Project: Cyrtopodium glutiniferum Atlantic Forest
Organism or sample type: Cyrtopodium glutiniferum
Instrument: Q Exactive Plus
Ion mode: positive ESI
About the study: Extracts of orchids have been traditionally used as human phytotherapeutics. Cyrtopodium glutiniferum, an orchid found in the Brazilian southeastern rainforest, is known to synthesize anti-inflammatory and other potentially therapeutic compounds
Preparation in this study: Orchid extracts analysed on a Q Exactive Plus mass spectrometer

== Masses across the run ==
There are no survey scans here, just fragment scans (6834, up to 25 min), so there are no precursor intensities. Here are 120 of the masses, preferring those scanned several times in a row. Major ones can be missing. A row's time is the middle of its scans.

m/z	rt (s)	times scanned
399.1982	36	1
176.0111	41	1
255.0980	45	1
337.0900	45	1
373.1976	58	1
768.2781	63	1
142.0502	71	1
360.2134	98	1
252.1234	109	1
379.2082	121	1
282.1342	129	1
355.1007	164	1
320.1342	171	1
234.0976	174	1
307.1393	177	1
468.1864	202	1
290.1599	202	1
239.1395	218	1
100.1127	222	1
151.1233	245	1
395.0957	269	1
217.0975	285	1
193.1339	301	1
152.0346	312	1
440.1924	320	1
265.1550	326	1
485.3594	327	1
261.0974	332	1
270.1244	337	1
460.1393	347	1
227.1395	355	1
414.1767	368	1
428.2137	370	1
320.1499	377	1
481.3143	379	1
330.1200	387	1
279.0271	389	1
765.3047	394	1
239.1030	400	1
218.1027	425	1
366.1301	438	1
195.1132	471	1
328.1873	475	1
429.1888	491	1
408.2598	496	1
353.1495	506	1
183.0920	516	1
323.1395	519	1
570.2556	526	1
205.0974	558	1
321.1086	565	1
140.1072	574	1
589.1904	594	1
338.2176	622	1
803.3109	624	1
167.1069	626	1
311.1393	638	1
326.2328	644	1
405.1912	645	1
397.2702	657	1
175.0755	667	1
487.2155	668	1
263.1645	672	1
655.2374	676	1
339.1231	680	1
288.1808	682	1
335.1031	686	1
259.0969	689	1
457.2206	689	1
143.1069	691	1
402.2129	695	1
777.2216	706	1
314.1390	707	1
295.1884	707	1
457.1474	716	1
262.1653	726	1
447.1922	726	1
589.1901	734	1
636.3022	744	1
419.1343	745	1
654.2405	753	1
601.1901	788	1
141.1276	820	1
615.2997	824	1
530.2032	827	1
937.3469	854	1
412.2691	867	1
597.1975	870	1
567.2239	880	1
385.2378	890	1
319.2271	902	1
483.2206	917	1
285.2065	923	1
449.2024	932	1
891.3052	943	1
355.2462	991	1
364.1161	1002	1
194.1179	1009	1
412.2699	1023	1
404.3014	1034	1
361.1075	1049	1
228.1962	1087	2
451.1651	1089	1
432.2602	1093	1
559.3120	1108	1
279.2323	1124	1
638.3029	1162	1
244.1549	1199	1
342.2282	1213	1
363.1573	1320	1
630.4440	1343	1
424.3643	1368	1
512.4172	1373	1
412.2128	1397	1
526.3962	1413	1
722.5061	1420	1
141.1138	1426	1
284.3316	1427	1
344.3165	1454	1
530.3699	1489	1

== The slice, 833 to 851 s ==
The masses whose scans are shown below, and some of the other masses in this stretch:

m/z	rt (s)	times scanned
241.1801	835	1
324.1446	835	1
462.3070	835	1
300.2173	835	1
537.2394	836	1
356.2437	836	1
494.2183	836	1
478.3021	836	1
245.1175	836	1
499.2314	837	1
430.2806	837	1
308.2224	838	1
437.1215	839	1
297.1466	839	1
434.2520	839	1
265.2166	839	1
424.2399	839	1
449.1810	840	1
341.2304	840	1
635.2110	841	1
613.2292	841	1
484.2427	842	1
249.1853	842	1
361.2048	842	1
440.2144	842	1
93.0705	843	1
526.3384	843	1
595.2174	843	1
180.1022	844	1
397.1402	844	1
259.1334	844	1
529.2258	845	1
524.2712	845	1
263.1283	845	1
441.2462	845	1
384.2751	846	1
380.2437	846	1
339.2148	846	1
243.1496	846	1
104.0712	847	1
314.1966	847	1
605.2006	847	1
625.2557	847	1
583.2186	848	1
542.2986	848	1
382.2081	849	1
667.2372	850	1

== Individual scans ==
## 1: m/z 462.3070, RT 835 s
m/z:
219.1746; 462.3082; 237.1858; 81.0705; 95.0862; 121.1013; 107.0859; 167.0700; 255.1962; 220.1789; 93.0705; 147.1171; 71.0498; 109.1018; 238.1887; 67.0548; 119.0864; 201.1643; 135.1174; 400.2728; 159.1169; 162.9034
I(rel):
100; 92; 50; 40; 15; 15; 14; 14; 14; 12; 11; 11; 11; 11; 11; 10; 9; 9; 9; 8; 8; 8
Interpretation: Ion formula probably C23H44NO8+. This spectrum alone may not be enough to confirm it. (p = 0.65).
Annotated peaks:
  67.0548 C5H7+
  71.0498 C4H7O+
  81.0705 C6H9+
  93.0705 C7H9+
  95.0862 C7H11+
  107.0859 C8H11+
  109.1018 C8H13+
  119.0864 C9H11+
  121.1013 C9H13+
  135.1174 C10H15+
  147.1171 C11H15+
  159.1169 C12H15+
  201.1643 C15H21+
  219.1746 C15H23O+
  237.1858 C15H25O2+
  255.1962 C15H27O3+
  462.3082 precursor

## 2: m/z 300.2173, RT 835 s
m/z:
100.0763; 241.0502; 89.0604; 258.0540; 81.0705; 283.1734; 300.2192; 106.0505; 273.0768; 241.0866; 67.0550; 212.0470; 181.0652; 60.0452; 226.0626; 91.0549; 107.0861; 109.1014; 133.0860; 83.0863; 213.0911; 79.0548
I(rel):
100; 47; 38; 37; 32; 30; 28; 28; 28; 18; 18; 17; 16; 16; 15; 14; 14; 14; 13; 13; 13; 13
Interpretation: Tentatively the lipid FA 13:1 amide of serine (C16H29NO4, [M+H]+). (p = 0.56).
Annotated peaks:
  60.0452 C2H6NO+
  67.0550 C5H7+
  79.0548 C6H7+
  81.0705 C6H9+
  83.0863 C6H11+
  91.0549 C7H7+
  100.0763 C5H10NO+
  106.0505 C3H8NO3+
  107.0861 C8H11+
  109.1014 C8H13+
  300.2192 precursor

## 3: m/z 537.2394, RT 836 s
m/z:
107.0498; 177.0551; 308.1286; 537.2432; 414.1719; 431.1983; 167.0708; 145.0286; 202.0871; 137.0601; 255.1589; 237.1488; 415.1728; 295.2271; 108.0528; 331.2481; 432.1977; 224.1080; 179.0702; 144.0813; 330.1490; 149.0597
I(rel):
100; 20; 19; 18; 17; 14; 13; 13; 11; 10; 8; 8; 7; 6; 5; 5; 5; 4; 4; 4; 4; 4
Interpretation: Likely formula C33H32N2O5 ([M+H]+, ion C33H33N2O5+). (p = 0.90).
Annotated peaks:
  107.0498 C7H7O+
  137.0601 C8H9O2+
  144.0813 C10H10N+
  145.0286 C9H5O2+
  149.0597 C9H9O2+
  167.0708 C9H11O3+
  177.0551 C10H9O3+
  179.0702 C10H11O3+
  202.0871 C12H12NO2+
  224.1080 C15H14NO+
  237.1488 C14H21O3+
  414.1719 C26H24NO4+
  431.1983 C26H27N2O4+
  432.1977 C30H26NO2+
  537.2432 precursor

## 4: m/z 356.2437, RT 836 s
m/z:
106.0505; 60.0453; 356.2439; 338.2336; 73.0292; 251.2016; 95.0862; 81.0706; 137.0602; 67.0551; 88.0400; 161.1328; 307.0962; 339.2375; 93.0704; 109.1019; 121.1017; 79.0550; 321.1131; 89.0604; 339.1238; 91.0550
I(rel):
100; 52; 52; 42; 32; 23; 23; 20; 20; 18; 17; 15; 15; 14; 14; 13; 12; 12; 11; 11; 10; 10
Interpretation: Likely formula C19H33NO5 ([M+H]+, ion C19H34NO5+). (p = 0.82). Likely class: Carboxylic acids and derivatives.
Annotated peaks:
  60.0453 C2H6NO+
  67.0551 C5H7+
  73.0292 C3H5O2+
  79.0550 C6H7+
  81.0706 C6H9+
  88.0400 C3H6NO2+
  91.0550 C7H7+
  93.0704 C7H9+
  95.0862 C7H11+
  106.0505 C3H8NO3+
  109.1019 C8H13+
  121.1017 C9H13+
  137.0602 C8H9O2+
  161.1328 C12H17+
  251.2016 C16H27O2+
  338.2336 C19H32NO4+
  356.2439 precursor

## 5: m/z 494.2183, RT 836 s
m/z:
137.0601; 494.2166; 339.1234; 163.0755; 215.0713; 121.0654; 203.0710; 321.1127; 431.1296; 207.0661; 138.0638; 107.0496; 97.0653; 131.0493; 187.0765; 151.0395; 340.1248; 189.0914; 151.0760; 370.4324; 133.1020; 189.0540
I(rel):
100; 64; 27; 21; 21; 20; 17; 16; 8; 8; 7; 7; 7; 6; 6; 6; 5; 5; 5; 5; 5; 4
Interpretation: Low-mass fragments fit 131.0493 C9H7O+, 121.0654 C8H9O+, 107.0496 C7H7O+, 97.0653 C6H9O+. No confident formula. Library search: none.

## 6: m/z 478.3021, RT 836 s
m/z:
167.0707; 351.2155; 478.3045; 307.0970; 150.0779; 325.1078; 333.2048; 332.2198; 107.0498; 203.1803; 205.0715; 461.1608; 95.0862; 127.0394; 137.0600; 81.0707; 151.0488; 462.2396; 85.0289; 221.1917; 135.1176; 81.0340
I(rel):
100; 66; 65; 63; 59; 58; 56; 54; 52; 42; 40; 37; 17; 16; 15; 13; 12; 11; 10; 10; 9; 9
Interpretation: Composition C23H44NO9+; not identified further. A better scan would help confirm this.

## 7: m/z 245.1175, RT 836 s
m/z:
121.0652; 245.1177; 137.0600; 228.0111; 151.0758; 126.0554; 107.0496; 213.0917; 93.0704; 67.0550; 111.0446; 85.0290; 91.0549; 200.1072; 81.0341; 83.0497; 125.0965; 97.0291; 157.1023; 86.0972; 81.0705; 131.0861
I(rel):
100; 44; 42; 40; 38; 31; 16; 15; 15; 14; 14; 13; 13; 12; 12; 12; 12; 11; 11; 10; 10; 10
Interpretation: Precursor loses CH4O to 213.0917. Low-mass fragments fit 157.1023 C12H13+, 131.0861 C10H11+, 125.0965 C8H13O+, 121.0652 C8H9O+, 111.0446 C6H7O2+, 107.0496 C7H7O+, 97.0291 C5H5O2+, 93.0704 C7H9+, 91.0549 C7H7+, 86.0972 C5H12N+, 85.0290 C4H5O2+, 83.0497 C5H7O+, 81.0705 C6H9+, 81.0341 C5H5O+, 67.0550 C5H7+. No confident formula. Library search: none.

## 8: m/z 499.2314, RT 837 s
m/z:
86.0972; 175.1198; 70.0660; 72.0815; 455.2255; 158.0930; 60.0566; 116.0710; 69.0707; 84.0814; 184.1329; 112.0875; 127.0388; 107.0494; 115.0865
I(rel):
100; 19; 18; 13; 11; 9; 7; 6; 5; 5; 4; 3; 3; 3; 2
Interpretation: Low-mass fragments fit 158.0930 C6H12N3O2+, 116.0710 C5H10NO2+, 86.0972 C5H12N+, 72.0815 C4H10N+, 69.0707 C5H9+. Commonly read as 86.0972 (leucine or isoleucine immonium), though other structures fit. No confident formula. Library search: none.

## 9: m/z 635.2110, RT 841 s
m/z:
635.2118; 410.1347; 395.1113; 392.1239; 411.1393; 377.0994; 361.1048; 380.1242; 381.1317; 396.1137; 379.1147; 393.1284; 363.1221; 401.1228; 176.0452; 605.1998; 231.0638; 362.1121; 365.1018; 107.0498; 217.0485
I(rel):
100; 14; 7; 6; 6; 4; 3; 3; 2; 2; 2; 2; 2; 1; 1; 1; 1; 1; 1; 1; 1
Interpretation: Likely formula C32H36O12 ([M+Na]+, ion C32H36NaO12+). (p = 0.99).
Annotated peaks:
  107.0498 C7H7O+
  217.0485 C10H10NaO4+
  231.0638 C11H12NaO4+
  363.1221 C20H20NaO5+
  365.1018 C19H18NaO6+
  380.1242 C20H21NaO6+•
  381.1317 C20H22NaO6+
  392.1239 C21H21NaO6+•
  395.1113 C20H20NaO7+
  401.1228 C19H22NaO8+
  410.1347 C21H23NaO7+•
  635.2118 precursor
Chance of each structure for C32H36O12 [M+Na]+:
  COc1cc(C(=O)C(CO)Oc2c(OC)cc(C3Oc4c(OC)cc(C=CCO)cc4C3CO)cc2OC)cc(OC)c1O (in silico) (17%)
  not listed (83%)

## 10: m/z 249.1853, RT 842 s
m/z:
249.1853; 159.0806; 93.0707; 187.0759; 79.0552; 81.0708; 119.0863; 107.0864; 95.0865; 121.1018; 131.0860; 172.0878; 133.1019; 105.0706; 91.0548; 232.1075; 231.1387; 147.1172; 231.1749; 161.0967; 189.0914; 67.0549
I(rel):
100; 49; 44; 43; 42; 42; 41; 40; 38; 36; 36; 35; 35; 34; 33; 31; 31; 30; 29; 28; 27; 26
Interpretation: Composition C16H25O2+; not identified further. (p = 1.00).
Annotated peaks:
  67.0549 C5H7+
  79.0552 C6H7+
  81.0708 C6H9+
  91.0548 C7H7+
  93.0707 C7H9+
  95.0865 C7H11+
  105.0706 C8H9+
  107.0864 C8H11+
  119.0863 C9H11+
  121.1018 C9H13+
  131.0860 C10H11+
  133.1019 C10H13+
  147.1172 C11H15+
  161.0967 C11H13O+
  231.1749 C16H23O+
  249.1853 precursor

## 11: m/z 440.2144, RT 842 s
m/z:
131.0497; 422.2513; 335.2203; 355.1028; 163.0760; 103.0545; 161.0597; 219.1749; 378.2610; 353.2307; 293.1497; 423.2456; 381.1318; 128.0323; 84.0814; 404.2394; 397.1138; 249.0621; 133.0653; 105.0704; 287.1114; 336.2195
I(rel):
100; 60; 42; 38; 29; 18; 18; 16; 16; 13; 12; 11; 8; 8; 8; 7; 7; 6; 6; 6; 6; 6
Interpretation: Low-mass fragments fit 105.0704 C8H9+, 103.0545 C8H7+, 84.0814 C5H10N+. No confident formula. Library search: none.

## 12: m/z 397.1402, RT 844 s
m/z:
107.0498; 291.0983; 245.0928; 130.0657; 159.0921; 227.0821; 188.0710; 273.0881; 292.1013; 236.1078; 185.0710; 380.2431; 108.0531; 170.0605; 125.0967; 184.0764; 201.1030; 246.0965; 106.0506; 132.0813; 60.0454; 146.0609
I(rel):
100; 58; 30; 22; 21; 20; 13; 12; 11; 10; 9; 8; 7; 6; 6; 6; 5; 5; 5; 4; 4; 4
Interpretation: Likely formula C21H20N2O6 ([M+H]+, ion C21H21N2O6+). (p = 0.99). Likely class: Carboxylic acids and derivatives.
Annotated peaks:
  106.0506 C3H8NO3+
  107.0498 C7H7O+
  125.0967 C8H13O+
  130.0657 C9H8N+
  159.0921 C10H11N2+
  170.0605 C11H8NO+
  184.0764 C12H10NO+
  185.0710 C11H9N2O+
  188.0710 C11H10NO2+
  201.1030 C12H13N2O+
  227.0821 C13H11N2O2+
  236.1078 C16H14NO+
  245.0928 C13H13N2O3+
  273.0881 C14H13N2O4+
  291.0983 C14H15N2O5+

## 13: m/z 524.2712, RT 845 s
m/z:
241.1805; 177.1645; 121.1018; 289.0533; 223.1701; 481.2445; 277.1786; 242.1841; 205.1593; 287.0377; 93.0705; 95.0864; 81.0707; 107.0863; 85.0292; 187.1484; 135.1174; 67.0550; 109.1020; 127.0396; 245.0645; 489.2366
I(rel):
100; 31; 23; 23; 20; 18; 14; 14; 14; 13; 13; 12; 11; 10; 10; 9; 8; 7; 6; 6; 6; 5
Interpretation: Likely formula C23H38O12 ([M+NH4]+, ion C23H42NO12+). (p = 0.98).
Annotated peaks:
  67.0550 C5H7+
  81.0707 C6H9+
  85.0292 C4H5O2+
  93.0705 C7H9+
  95.0864 C7H11+
  107.0863 C8H11+
  109.1020 C8H13+
  121.1018 C9H13+
  127.0396 C6H7O3+
  135.1174 C10H15+
  177.1645 C13H21+
  187.1484 C14H19+
  205.1593 C14H21O+
  223.1701 C14H23O2+
  241.1805 C14H25O3+
  489.2366 C23H37O11+

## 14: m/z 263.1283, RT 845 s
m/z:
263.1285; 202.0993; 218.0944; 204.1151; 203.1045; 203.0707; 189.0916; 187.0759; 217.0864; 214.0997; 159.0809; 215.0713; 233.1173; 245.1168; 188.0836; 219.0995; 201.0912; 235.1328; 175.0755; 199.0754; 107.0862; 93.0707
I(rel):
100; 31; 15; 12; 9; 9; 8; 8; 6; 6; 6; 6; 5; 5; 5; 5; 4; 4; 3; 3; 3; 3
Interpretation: Composition C15H19O4+; not identified further. (p = 1.00).
Annotated peaks:
  93.0707 C7H9+
  107.0862 C8H11+
  159.0809 C11H11O+
  175.0755 C11H11O2+
  187.0759 C12H11O2+
  188.0836 C12H12O2+•
  189.0916 C12H13O2+
  199.0754 C13H11O2+
  201.0912 C13H13O2+
  202.0993 C13H14O2+•
  203.0707 C12H11O3+
  204.1151 C13H16O2+•
  214.0997 C14H14O2+•
  215.0713 C13H11O3+
  217.0864 C13H13O3+
  218.0944 C13H14O3+•
  263.1285 precursor

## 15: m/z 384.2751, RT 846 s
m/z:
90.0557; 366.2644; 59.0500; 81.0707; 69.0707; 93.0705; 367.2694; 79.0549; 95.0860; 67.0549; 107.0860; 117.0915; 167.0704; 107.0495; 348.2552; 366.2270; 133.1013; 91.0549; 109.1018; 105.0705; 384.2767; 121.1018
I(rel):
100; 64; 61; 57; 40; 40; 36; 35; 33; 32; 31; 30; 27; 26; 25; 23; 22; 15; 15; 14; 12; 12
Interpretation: Likely formula C21H37NO5 ([M+H]+, ion C21H38NO5+). (p = 0.78). Likely class: Carboxylic acids and derivatives.
Annotated peaks:
  59.0500 C3H7O+
  67.0549 C5H7+
  69.0707 C5H9+
  79.0549 C6H7+
  81.0707 C6H9+
  90.0557 C3H8NO2+
  91.0549 C7H7+
  93.0705 C7H9+
  95.0860 C7H11+
  105.0705 C8H9+
  107.0495 C7H7O+
  107.0860 C8H11+
  109.1018 C8H13+
  117.0915 C6H13O2+
  121.1018 C9H13+
  133.1013 C10H13+
  167.0704 C9H11O3+
  348.2552 C21H34NO3+
  384.2767 precursor

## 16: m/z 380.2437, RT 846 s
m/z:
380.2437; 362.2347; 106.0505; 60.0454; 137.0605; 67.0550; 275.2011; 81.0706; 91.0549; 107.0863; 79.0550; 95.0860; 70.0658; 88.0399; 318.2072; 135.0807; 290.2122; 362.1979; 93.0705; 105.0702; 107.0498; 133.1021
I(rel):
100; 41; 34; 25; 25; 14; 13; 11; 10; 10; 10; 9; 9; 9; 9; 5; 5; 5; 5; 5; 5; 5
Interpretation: Composition C21H34NO5+; not identified further. (p = 0.99).
Annotated peaks:
  60.0454 C2H6NO+
  67.0550 C5H7+
  70.0658 C4H8N+
  79.0550 C6H7+
  81.0706 C6H9+
  88.0399 C3H6NO2+
  91.0549 C7H7+
  93.0705 C7H9+
  95.0860 C7H11+
  105.0702 C8H9+
  106.0505 C3H8NO3+
  107.0498 C7H7O+
  107.0863 C8H11+
  133.1021 C10H13+
  135.0807 C9H11O+
  137.0605 C8H9O2+
  275.2011 C18H27O2+
  290.2122 C18H28NO2+
  318.2072 C19H28NO3+
  362.2347 C21H32NO4+
  380.2437 precursor

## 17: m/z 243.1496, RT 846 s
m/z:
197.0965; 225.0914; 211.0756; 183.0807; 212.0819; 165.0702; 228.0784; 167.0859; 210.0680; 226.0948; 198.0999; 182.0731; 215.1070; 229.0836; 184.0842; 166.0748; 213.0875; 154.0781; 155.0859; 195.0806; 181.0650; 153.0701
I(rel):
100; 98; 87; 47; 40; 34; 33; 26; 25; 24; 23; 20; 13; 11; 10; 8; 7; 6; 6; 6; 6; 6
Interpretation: Likely formula C15H18N2O ([M+H]+, ion C15H19N2O+).

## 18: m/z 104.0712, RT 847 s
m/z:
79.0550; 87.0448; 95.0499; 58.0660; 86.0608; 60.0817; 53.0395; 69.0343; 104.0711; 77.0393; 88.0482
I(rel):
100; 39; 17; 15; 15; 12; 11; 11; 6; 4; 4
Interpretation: Likely formula C4H9NO2 ([M+H]+, ion C4H10NO2+).

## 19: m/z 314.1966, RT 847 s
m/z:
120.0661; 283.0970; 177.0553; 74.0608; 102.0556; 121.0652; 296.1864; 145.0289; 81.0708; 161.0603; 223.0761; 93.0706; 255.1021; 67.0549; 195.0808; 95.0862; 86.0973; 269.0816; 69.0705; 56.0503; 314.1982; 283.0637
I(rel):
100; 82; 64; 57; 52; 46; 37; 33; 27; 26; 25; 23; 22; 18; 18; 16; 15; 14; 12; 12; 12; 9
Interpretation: Composition C16H28NO5+; not identified further. (p = 0.99).
Annotated peaks:
  56.0503 C3H6N+
  67.0549 C5H7+
  69.0705 C5H9+
  74.0608 C3H8NO+
  81.0708 C6H9+
  86.0973 C5H12N+
  93.0706 C7H9+
  95.0862 C7H11+
  102.0556 C4H8NO2+
  120.0661 C4H10NO3+
  121.0652 C8H9O+
  145.0289 C9H5O2+
  161.0603 C10H9O2+
  296.1864 C16H26NO4+
  314.1982 precursor

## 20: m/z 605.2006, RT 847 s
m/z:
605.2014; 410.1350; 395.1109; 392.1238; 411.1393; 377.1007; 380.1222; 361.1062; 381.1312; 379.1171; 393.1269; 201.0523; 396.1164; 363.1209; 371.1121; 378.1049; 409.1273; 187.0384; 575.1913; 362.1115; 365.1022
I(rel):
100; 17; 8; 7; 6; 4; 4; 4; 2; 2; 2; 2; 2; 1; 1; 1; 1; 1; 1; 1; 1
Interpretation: Likely formula C31H34O11 ([M+Na]+, ion C31H34NaO11+). (p = 0.99). Likely class: 2-arylbenzofuran flavonoids.
Annotated peaks:
  187.0384 C9H8NaO3+
  201.0523 C10H10NaO3+
  361.1062 C20H18NaO5+
  371.1121 C18H20NaO7+
  377.1007 C20H18NaO6+
  379.1171 C20H20NaO6+
  392.1238 C21H21NaO6+•
  395.1109 C20H20NaO7+
  409.1273 C21H22NaO7+
  410.1350 C21H23NaO7+•
  605.2014 precursor
Chance of each structure for C31H34O11 [M+Na]+:
  COc1cc(C(=O)C(CO)Oc2c(OC)cc(C3Oc4c(OC)cc(C=CCO)cc4C3CO)cc2OC)ccc1O (in silico) (18%)
  not listed (82%)

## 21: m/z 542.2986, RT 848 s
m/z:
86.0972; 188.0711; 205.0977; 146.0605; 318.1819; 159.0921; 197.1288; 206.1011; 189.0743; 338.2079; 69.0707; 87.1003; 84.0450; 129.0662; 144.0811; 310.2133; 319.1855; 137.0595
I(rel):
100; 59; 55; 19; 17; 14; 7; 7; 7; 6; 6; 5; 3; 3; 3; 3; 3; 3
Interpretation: Likely formula C28H39N5O6 ([M+H]+, ion C28H40N5O6+). (p = 0.99). Likely class: Polypeptides.
Annotated peaks:
  69.0707 C5H9+
  86.0972 C5H12N+
  146.0605 C9H8NO+
  159.0921 C10H11N2+
  188.0711 C11H10NO2+
  197.1288 C10H17N2O2+
  205.0977 C11H13N2O2+
  318.1819 C17H24N3O3+

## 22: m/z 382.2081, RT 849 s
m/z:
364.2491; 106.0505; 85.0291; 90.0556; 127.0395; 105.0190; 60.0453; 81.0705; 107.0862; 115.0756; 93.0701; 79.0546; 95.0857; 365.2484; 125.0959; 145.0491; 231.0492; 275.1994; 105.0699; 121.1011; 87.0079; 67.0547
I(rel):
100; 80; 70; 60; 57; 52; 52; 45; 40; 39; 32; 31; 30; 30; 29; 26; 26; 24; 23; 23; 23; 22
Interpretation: Composition C16H32NO9+; not identified further. (p = 0.96).
Annotated peaks:
  67.0547 C5H7+
  79.0546 C6H7+
  81.0705 C6H9+
  85.0291 C4H5O2+
  87.0079 C3H3O3+
  93.0701 C7H9+
  95.0857 C7H11+
  105.0190 C3H5O4+
  105.0699 C8H9+
  107.0862 C8H11+
  115.0756 C6H11O2+
  121.1011 C9H13+
  125.0959 C8H13O+
  127.0395 C6H7O3+

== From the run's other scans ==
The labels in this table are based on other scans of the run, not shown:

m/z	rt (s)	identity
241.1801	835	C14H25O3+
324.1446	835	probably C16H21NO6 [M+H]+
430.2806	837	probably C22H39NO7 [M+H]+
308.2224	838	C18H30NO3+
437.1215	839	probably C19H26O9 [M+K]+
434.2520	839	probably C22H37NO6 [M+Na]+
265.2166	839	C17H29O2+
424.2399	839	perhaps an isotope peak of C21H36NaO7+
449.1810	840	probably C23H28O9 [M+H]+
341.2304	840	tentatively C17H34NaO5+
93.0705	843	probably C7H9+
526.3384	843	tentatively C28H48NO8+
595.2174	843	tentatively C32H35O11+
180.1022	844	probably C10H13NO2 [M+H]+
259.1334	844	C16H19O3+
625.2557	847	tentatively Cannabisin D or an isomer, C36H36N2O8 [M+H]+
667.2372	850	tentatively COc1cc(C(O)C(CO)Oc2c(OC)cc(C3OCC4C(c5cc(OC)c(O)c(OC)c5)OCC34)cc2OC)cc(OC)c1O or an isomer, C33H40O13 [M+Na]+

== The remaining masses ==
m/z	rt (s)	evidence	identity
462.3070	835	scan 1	tentatively C23H44NO8+
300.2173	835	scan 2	tentatively FA 13:1 amide of serine, C16H29NO4 [M+H]+
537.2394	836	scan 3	probably C33H32N2O5 [M+H]+
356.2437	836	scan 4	probably C19H33NO5 [M+H]+
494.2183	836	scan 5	unlabelled
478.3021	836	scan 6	probably C23H44NO9+
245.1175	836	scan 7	unlabelled
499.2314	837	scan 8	unlabelled
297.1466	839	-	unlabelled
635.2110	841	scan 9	probably C32H36O12 [M+Na]+
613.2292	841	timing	probably [M+H]+ of the molecule that gives 635.2110 (C32H36O12)
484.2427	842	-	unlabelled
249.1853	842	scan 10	C16H25O2+
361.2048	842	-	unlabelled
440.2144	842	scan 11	unlabelled
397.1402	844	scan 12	probably C21H20N2O6 [M+H]+
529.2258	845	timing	probably [M+Na]+ of the molecule that gives 524.2712 (C23H38O12)
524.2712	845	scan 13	probably C23H38O12 [M+NH4]+
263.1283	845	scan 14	C15H19O4+
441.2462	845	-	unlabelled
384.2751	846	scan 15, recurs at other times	probably C21H37NO5 [M+H]+ (perhaps background, or a peak's tail)
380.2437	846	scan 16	C21H34NO5+
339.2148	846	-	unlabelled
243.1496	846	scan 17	probably C15H18N2O [M+H]+
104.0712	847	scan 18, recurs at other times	probably C4H9NO2 [M+H]+ (perhaps background, or a peak's tail)
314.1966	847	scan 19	C16H28NO5+
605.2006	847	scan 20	probably C31H34O11 [M+Na]+
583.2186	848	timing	probably [M+H]+ of the molecule that gives 605.2006 (C31H34O11)
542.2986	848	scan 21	probably C28H39N5O6 [M+H]+
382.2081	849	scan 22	C16H32NO9+

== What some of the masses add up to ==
- At 841 s, 2 masses probably come from one molecule, C32H36O12: 635.2110 [M+Na]+ and 613.2292 [M+H]+.
- At 845 s, 2 masses probably come from one molecule, C23H38O12: 524.2712 [M+NH4]+ and 529.2258 [M+Na]+.
- At 847 s, 2 masses probably come from one molecule, C31H34O11: 605.2006 [M+Na]+ and 583.2186 [M+H]+.